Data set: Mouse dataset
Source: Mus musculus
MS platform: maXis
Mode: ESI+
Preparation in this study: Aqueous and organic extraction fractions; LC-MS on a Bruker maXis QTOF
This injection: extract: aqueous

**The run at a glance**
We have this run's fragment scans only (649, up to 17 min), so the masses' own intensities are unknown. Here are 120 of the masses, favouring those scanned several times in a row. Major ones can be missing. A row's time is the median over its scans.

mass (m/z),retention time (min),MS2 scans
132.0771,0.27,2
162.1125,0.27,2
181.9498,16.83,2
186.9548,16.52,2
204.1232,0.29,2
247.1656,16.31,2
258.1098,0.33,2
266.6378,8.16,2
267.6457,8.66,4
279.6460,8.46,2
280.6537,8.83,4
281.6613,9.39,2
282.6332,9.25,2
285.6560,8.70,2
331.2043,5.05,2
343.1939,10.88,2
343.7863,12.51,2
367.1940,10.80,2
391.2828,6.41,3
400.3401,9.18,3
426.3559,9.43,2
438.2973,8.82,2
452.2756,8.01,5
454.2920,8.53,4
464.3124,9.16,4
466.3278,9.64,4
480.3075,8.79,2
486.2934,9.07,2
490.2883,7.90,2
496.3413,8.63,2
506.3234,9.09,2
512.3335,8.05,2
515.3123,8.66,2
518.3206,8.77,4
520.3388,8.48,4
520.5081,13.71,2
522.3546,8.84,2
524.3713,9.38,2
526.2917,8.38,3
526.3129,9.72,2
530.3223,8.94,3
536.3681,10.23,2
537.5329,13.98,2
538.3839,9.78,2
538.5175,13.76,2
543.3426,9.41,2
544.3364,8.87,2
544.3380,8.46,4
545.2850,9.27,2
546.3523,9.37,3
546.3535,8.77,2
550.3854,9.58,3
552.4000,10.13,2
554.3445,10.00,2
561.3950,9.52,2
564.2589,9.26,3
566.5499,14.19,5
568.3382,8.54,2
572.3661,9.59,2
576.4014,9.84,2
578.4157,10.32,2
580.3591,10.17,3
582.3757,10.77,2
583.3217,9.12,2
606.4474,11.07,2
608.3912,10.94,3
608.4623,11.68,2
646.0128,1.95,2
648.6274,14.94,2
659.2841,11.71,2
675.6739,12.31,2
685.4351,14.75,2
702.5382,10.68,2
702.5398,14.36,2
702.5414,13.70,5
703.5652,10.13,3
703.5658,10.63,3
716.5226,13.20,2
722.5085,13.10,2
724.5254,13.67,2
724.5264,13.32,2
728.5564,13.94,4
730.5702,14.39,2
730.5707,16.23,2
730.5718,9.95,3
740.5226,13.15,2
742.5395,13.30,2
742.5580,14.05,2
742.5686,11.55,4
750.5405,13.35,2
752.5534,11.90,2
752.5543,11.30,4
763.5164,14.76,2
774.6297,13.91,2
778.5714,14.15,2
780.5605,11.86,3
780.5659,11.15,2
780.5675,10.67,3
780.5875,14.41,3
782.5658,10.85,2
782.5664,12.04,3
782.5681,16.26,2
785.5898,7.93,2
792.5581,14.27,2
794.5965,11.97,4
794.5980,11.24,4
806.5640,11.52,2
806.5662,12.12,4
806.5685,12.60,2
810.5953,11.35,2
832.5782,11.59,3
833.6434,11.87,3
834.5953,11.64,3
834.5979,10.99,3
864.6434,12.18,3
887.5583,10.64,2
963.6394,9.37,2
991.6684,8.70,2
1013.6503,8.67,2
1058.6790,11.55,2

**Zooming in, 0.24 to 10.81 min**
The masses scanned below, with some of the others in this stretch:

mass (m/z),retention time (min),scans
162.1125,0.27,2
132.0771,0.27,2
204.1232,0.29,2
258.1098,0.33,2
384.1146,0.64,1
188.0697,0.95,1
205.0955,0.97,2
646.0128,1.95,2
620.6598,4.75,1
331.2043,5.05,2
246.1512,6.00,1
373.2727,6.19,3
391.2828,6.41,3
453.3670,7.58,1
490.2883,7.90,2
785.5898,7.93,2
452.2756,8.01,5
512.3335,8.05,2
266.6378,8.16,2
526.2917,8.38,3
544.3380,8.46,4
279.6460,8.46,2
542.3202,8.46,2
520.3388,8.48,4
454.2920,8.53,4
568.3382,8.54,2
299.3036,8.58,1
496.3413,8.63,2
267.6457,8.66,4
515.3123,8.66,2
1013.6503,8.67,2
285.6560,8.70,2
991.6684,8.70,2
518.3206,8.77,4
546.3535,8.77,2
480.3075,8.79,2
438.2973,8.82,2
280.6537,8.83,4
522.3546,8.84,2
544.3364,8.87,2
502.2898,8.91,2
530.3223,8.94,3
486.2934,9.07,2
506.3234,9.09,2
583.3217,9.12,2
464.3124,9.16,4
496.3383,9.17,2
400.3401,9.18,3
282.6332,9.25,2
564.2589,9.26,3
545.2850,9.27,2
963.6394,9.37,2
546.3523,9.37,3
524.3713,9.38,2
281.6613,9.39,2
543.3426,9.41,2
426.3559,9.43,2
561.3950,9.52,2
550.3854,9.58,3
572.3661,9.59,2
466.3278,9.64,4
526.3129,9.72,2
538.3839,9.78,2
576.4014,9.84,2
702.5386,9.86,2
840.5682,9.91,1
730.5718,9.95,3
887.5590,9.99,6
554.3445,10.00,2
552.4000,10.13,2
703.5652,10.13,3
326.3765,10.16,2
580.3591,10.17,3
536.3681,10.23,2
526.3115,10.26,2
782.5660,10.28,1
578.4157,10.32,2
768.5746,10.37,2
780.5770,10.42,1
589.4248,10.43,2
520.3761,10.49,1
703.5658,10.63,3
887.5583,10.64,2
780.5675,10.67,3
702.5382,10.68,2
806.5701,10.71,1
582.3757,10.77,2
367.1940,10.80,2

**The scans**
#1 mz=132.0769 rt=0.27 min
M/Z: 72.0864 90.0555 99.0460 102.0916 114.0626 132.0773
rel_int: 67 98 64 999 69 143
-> Best ion formula, uncertain: C4H10N3O2+. The call may need more than this one scan. Some main peaks are unassigned, so the spectrum may be mixed.

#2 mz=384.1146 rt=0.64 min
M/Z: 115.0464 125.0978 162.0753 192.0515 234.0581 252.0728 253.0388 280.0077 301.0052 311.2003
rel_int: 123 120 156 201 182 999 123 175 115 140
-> Mass differences fit C5H8O4 to 252.0728. [M+H]+ of C14H17N5O8; best candidate, uncertain: S-N6-succinyladenosine, O=C(O)CC(Nc1ncnc2c1ncn2C1OC(CO)C(O)C1O)C(=O)O. (p = 0.57).
Chance of each structure for C14H17N5O8 [M+H]+: S-N6-succinyladenosine, O=C(O)CC(Nc1ncnc2c1ncn2C1OC(CO)C(O)C1O)C(=O)O (0.57); O=C(O)CN(CC(=O)O)c1ncnc2c1ncn2C1OC(CO)C(O)C1O (0.05); not listed (0.38)

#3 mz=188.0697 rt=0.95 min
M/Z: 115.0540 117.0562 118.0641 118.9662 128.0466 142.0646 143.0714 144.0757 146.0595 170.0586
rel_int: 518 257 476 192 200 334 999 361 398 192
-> Mass differences fit H2O to 170.0586, C2H2O to 146.0595, CH2O2 to 142.0646. The ion is C11H10NO2+. Some main peaks are unassigned, so the spectrum may be mixed.

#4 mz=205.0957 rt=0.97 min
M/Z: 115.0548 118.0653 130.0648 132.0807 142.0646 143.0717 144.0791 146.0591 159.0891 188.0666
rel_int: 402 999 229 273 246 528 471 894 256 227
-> Level 2: Tryptophan | C11H12N2O2 | [M+H]+ | NC(Cc1c[nH]c2ccccc12)C(=O)O

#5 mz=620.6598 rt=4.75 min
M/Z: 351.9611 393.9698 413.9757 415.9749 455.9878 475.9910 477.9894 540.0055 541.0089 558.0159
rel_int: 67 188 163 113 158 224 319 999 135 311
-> Likely inorganic or metal-containing ion. (p = 0.80)

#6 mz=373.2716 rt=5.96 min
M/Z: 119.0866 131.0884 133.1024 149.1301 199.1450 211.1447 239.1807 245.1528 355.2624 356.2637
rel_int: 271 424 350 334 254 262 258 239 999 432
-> Mass differences fit H2O to 355.2624. The ion is C24H37O3+. Some main peaks are unassigned, so the spectrum may be mixed.

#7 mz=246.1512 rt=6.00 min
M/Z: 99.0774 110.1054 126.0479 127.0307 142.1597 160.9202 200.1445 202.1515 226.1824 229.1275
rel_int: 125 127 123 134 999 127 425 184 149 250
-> Mass differences fit CH2O2 to 200.1445. Best ion formula, uncertain: C12H24NO2S+. A better scan would help confirm this. Some main peaks are unassigned, so the spectrum may be mixed.

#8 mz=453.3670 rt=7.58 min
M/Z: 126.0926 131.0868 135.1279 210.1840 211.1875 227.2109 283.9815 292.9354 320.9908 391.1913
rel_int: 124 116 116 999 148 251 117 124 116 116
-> Best ion formula, uncertain: C26H49N2O4+.

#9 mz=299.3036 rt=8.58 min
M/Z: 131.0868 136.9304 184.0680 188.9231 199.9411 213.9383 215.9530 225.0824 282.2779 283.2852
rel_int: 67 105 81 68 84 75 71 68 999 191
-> Mass differences fit NH3 to 282.2779. Formula candidates: C18H39N2O+ 0.37. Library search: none.

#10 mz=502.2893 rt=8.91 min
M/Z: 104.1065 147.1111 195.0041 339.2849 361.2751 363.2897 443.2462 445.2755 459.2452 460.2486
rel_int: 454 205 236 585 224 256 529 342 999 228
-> Best ion formula, uncertain: C23H46NNaO7P+. (p = 0.84)

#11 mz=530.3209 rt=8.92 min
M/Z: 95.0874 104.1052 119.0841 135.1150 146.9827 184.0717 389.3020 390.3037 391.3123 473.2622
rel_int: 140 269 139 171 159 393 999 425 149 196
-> Mass differences fit C2H8NO4P to 389.3020. Best ion formula, uncertain: C27H49NO7P+. (p = 0.76) Likely class: Glycerophospholipids.

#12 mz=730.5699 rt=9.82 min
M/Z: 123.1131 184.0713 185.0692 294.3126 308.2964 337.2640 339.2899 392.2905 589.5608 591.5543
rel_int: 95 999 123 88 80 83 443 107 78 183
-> Best ion formula, uncertain: C41H81NO7P+. (p = 0.59)

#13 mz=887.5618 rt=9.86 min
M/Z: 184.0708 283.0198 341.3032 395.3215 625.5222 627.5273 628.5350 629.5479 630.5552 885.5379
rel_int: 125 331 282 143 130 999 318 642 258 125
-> C47H84O13P+; most likely C47H83O13P as [M+H]+. No structure assigned. (p = 0.76)

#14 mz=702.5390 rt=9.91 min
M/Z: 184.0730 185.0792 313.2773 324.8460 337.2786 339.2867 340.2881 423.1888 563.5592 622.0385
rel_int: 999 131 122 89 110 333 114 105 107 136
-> Best ion formula, uncertain: C39H77NO7P+. (p = 0.61)

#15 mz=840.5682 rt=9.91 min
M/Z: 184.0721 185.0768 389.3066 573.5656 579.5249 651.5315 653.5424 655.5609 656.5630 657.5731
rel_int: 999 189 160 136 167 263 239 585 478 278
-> Best ion formula, uncertain: C46H83NO10P+. (p = 0.59)

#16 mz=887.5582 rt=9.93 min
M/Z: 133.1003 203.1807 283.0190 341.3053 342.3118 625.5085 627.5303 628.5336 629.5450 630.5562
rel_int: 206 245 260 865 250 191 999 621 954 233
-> C47H84O13P+; most likely C47H83O13P as [M+H]+. No structure assigned. (p = 0.76)

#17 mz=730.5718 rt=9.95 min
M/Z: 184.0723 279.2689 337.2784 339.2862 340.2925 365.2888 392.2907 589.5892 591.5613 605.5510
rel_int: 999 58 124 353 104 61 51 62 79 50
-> Best ion formula, uncertain: C41H81NO7P+. (p = 0.80)

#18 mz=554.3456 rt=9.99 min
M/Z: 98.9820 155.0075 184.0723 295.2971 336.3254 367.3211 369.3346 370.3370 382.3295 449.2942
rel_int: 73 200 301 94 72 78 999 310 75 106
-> Likely the lipid LPS 20:0 (C26H52NO9P, [M+H]+). (p = 0.71)

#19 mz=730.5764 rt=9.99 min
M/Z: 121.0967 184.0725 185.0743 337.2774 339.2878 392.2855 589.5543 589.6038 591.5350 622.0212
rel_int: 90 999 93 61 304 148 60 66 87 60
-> Best ion formula, uncertain: C41H81NO7P+. (p = 0.62)

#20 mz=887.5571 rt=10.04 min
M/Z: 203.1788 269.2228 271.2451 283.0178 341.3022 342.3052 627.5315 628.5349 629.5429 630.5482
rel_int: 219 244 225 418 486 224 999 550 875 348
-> Best ion formula, uncertain: C47H84O13P+. (p = 0.66)

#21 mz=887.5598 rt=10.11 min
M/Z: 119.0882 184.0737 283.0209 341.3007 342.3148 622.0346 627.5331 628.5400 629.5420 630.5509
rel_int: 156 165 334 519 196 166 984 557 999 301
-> C47H84O13P+; most likely C47H83O13P as [M+H]+. No structure assigned. (p = 0.76)

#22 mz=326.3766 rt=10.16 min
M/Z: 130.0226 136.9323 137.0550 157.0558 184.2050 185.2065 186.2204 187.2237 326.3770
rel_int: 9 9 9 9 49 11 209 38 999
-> Tentatively Didecyl-dimethylammonium, CCCCCCCCCC[N+](C)(C)CCCCCCCCCC or a related isomer (C22H48N, [M]+). (p = 0.58)

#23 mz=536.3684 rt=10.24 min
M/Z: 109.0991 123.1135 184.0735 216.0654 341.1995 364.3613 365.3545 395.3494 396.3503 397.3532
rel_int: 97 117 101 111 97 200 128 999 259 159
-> Mass differences fit C2H8NO4P to 395.3494. Best ion formula, uncertain: C27H55NO7P+. (p = 0.76) Likely class: Glycerophospholipids.

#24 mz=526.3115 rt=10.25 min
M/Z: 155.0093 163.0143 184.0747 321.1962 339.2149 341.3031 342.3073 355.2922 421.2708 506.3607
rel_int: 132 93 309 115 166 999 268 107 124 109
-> Likely the lipid LPS 18:0 (C24H48NO9P, [M+H]+). (p = 0.76)

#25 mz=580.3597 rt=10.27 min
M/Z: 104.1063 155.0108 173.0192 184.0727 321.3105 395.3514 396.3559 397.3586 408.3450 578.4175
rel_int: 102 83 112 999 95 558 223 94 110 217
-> Likely the lipid LPS 22:1 (C28H54NO9P, [M+H]+). (p = 0.86)

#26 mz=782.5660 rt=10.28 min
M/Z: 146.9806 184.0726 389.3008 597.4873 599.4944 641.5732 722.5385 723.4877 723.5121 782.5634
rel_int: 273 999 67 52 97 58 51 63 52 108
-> A weak lead: PC 36:4, C44H80NO8P, [M+H]+. (p = 0.69)

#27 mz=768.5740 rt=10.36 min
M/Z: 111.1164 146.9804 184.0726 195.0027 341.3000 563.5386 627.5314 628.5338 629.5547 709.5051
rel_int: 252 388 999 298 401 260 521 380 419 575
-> By mass alone: 111.1164 C8H15+. Formula: undetermined. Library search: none.

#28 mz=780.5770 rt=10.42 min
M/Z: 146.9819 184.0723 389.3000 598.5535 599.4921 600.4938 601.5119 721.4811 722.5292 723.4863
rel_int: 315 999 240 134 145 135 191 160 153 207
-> Formula: undetermined. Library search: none.

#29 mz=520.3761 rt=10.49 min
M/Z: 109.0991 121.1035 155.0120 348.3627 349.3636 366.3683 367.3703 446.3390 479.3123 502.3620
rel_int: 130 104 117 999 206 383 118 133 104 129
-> Likely the lipid LPE O-22:2 (C27H54NO6P, [M+H]+). (p = 0.76)

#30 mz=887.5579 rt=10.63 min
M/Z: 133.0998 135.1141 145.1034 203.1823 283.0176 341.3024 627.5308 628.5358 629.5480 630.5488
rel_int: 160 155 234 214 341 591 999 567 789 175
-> A weak lead: PI 38:4, C47H83O13P, [M+H]+. (p = 0.64)

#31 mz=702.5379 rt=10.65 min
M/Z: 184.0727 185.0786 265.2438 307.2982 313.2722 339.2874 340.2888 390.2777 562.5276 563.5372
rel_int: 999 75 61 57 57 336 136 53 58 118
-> Best ion formula, uncertain: C39H77NO7P+. A better scan would help confirm this. (p = 0.63)

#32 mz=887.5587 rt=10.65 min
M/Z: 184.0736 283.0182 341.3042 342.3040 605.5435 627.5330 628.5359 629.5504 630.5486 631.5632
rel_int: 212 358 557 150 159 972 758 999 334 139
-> A weak lead: PI 38:4, C47H83O13P, [M+H]+. (p = 0.58)

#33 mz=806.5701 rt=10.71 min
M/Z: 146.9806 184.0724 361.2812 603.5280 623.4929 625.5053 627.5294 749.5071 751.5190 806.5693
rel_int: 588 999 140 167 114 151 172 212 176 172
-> C46H81NO8P+; most likely C46H80NO8P as [M+H]+. No structure assigned. (p = 0.84)

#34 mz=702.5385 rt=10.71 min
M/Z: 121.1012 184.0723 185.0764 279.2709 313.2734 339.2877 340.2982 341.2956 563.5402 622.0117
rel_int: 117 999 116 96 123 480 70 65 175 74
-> Best ion formula, uncertain: C39H77NO7P+. (p = 0.53)

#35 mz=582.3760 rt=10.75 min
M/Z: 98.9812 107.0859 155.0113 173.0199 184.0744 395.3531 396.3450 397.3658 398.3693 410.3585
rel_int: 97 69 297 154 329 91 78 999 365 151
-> Likely the lipid LPS 22:0 (C28H56NO9P, [M+H]+). (p = 0.76)

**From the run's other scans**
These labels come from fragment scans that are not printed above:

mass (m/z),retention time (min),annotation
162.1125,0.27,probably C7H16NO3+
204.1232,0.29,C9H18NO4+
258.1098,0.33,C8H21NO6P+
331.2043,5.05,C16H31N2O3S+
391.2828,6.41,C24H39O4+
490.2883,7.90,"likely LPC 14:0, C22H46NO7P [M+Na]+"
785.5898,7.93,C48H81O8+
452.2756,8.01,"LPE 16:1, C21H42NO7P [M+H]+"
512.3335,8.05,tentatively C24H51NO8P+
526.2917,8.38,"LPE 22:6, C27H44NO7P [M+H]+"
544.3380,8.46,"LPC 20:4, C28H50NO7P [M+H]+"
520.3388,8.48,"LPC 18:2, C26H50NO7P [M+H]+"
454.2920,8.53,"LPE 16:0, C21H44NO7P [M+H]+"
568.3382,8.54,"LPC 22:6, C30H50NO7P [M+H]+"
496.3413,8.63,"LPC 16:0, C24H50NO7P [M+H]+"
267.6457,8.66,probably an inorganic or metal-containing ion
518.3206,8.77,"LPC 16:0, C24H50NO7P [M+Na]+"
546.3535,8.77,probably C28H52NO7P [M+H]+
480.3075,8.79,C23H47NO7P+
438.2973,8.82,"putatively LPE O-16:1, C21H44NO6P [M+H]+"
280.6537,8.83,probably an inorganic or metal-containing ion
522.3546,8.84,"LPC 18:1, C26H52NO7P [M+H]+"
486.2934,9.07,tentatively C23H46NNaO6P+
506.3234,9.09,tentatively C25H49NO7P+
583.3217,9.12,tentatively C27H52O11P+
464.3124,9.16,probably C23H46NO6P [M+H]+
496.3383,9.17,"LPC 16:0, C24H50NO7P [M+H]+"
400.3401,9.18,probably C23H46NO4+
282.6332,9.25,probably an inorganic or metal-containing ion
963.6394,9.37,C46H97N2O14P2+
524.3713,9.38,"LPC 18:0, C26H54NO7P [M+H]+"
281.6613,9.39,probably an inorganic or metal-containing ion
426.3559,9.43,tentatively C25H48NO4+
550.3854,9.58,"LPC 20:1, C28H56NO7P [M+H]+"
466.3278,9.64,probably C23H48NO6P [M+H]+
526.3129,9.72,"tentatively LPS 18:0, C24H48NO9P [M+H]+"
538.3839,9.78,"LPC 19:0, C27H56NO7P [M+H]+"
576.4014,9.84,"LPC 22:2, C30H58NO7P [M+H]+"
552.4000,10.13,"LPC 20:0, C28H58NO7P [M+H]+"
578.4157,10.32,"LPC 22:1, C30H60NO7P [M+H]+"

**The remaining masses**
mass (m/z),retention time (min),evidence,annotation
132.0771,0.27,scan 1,tentatively C4H10N3O2+ (the spectrum may be mixed)
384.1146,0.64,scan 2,"tentatively S-N6-succinyladenosine, C14H17N5O8 [M+H]+"
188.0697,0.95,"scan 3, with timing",probably [M+H-NH3]+ of the molecule that gives 205.0955 (putatively Tryptophan)
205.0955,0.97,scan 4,"putatively Tryptophan, C11H12N2O2 [M+H]+"
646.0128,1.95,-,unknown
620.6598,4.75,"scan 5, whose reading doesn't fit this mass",unknown
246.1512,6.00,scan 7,tentatively C12H24NO2S+ (the spectrum may be mixed)
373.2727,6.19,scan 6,probably C24H37O3+ (the spectrum may be mixed)
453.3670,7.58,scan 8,tentatively C26H49N2O4+
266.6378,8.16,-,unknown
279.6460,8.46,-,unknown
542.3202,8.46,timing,probably [M+Na]+ of the molecule that gives 520.3388 (LPC 18:2)
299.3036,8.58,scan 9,unknown
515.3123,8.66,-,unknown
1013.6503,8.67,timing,probably [2M+Na]+ of the molecule that gives 496.3413 (LPC 16:0)
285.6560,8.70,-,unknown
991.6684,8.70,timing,probably [2M+H]+ of the molecule that gives 496.3413 (LPC 16:0)
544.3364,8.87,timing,probably [M+Na]+ of the molecule that gives 522.3546 (LPC 18:1)
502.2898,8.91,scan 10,tentatively C23H46NNaO7P+
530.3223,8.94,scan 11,tentatively C27H49NO7P+
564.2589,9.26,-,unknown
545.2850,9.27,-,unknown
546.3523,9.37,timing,probably [M+Na]+ of the molecule that gives 524.3713 (LPC 18:0)
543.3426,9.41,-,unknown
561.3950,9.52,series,"likely a PEG-type polymer or detergent, one of a series with steps of C2H4O"
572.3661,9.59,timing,probably [M+Na]+ of the molecule that gives 550.3854 (LPC 20:1)
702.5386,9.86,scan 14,tentatively C39H77NO7P+
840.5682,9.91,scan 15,tentatively C46H83NO10P+
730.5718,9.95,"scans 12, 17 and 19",tentatively C41H81NO7P+
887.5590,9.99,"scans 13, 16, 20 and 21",probably C47H83O13P [M+H]+
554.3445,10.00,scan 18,"likely LPS 20:0, C26H52NO9P [M+H]+"
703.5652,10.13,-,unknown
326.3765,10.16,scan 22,"tentatively Didecyl-dimethylammonium or an isomer, C22H48N [M]+, usually a lab contaminant"
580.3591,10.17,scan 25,"likely LPS 22:1, C28H54NO9P [M+H]+"
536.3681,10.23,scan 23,tentatively C27H55NO7P+
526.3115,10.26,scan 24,"likely LPS 18:0, C24H48NO9P [M+H]+"
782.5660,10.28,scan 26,"tentatively PC 36:4, C44H80NO8P [M+H]+"
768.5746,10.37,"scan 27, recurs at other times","unknown (perhaps background, or a peak's tail)"
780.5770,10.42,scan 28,unknown
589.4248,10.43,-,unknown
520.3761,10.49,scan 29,"likely LPE O-22:2, C27H54NO6P [M+H]+"
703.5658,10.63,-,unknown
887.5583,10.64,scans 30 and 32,"tentatively PI 38:4, C47H83O13P [M+H]+"
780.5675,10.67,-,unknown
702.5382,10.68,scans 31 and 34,tentatively C39H77NO7P+
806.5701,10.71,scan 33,probably C46H80NO8P [M+H]+
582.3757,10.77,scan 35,"likely LPS 22:0, C28H56NO9P [M+H]+"
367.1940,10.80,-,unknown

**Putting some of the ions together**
- At 0.97 min, 2 masses probably come from one molecule, putatively Tryptophan (C11H12N2O2): 205.0955 [M+H]+ and 188.0697 [M+H-NH3]+.
- At 8.48 min, 2 masses probably come from one molecule, LPC 18:2 (C26H50NO7P): 520.3388 [M+H]+ and 542.3202 [M+Na]+.
- At 8.63 min, 3 masses probably come from one molecule, LPC 16:0 (C24H50NO7P): 496.3413 [M+H]+, 991.6684 [2M+H]+ and 1013.6503 [2M+Na]+.
- At 8.84 min, 2 masses probably come from one molecule, LPC 18:1 (C26H52NO7P): 522.3546 [M+H]+ and 544.3364 [M+Na]+.
- At 9.38 min, 2 masses probably come from one molecule, LPC 18:0 (C26H54NO7P): 524.3713 [M+H]+ and 546.3523 [M+Na]+.
- At 9.58 min, 2 masses probably come from one molecule, LPC 20:1 (C28H56NO7P): 550.3854 [M+H]+ and 572.3661 [M+Na]+.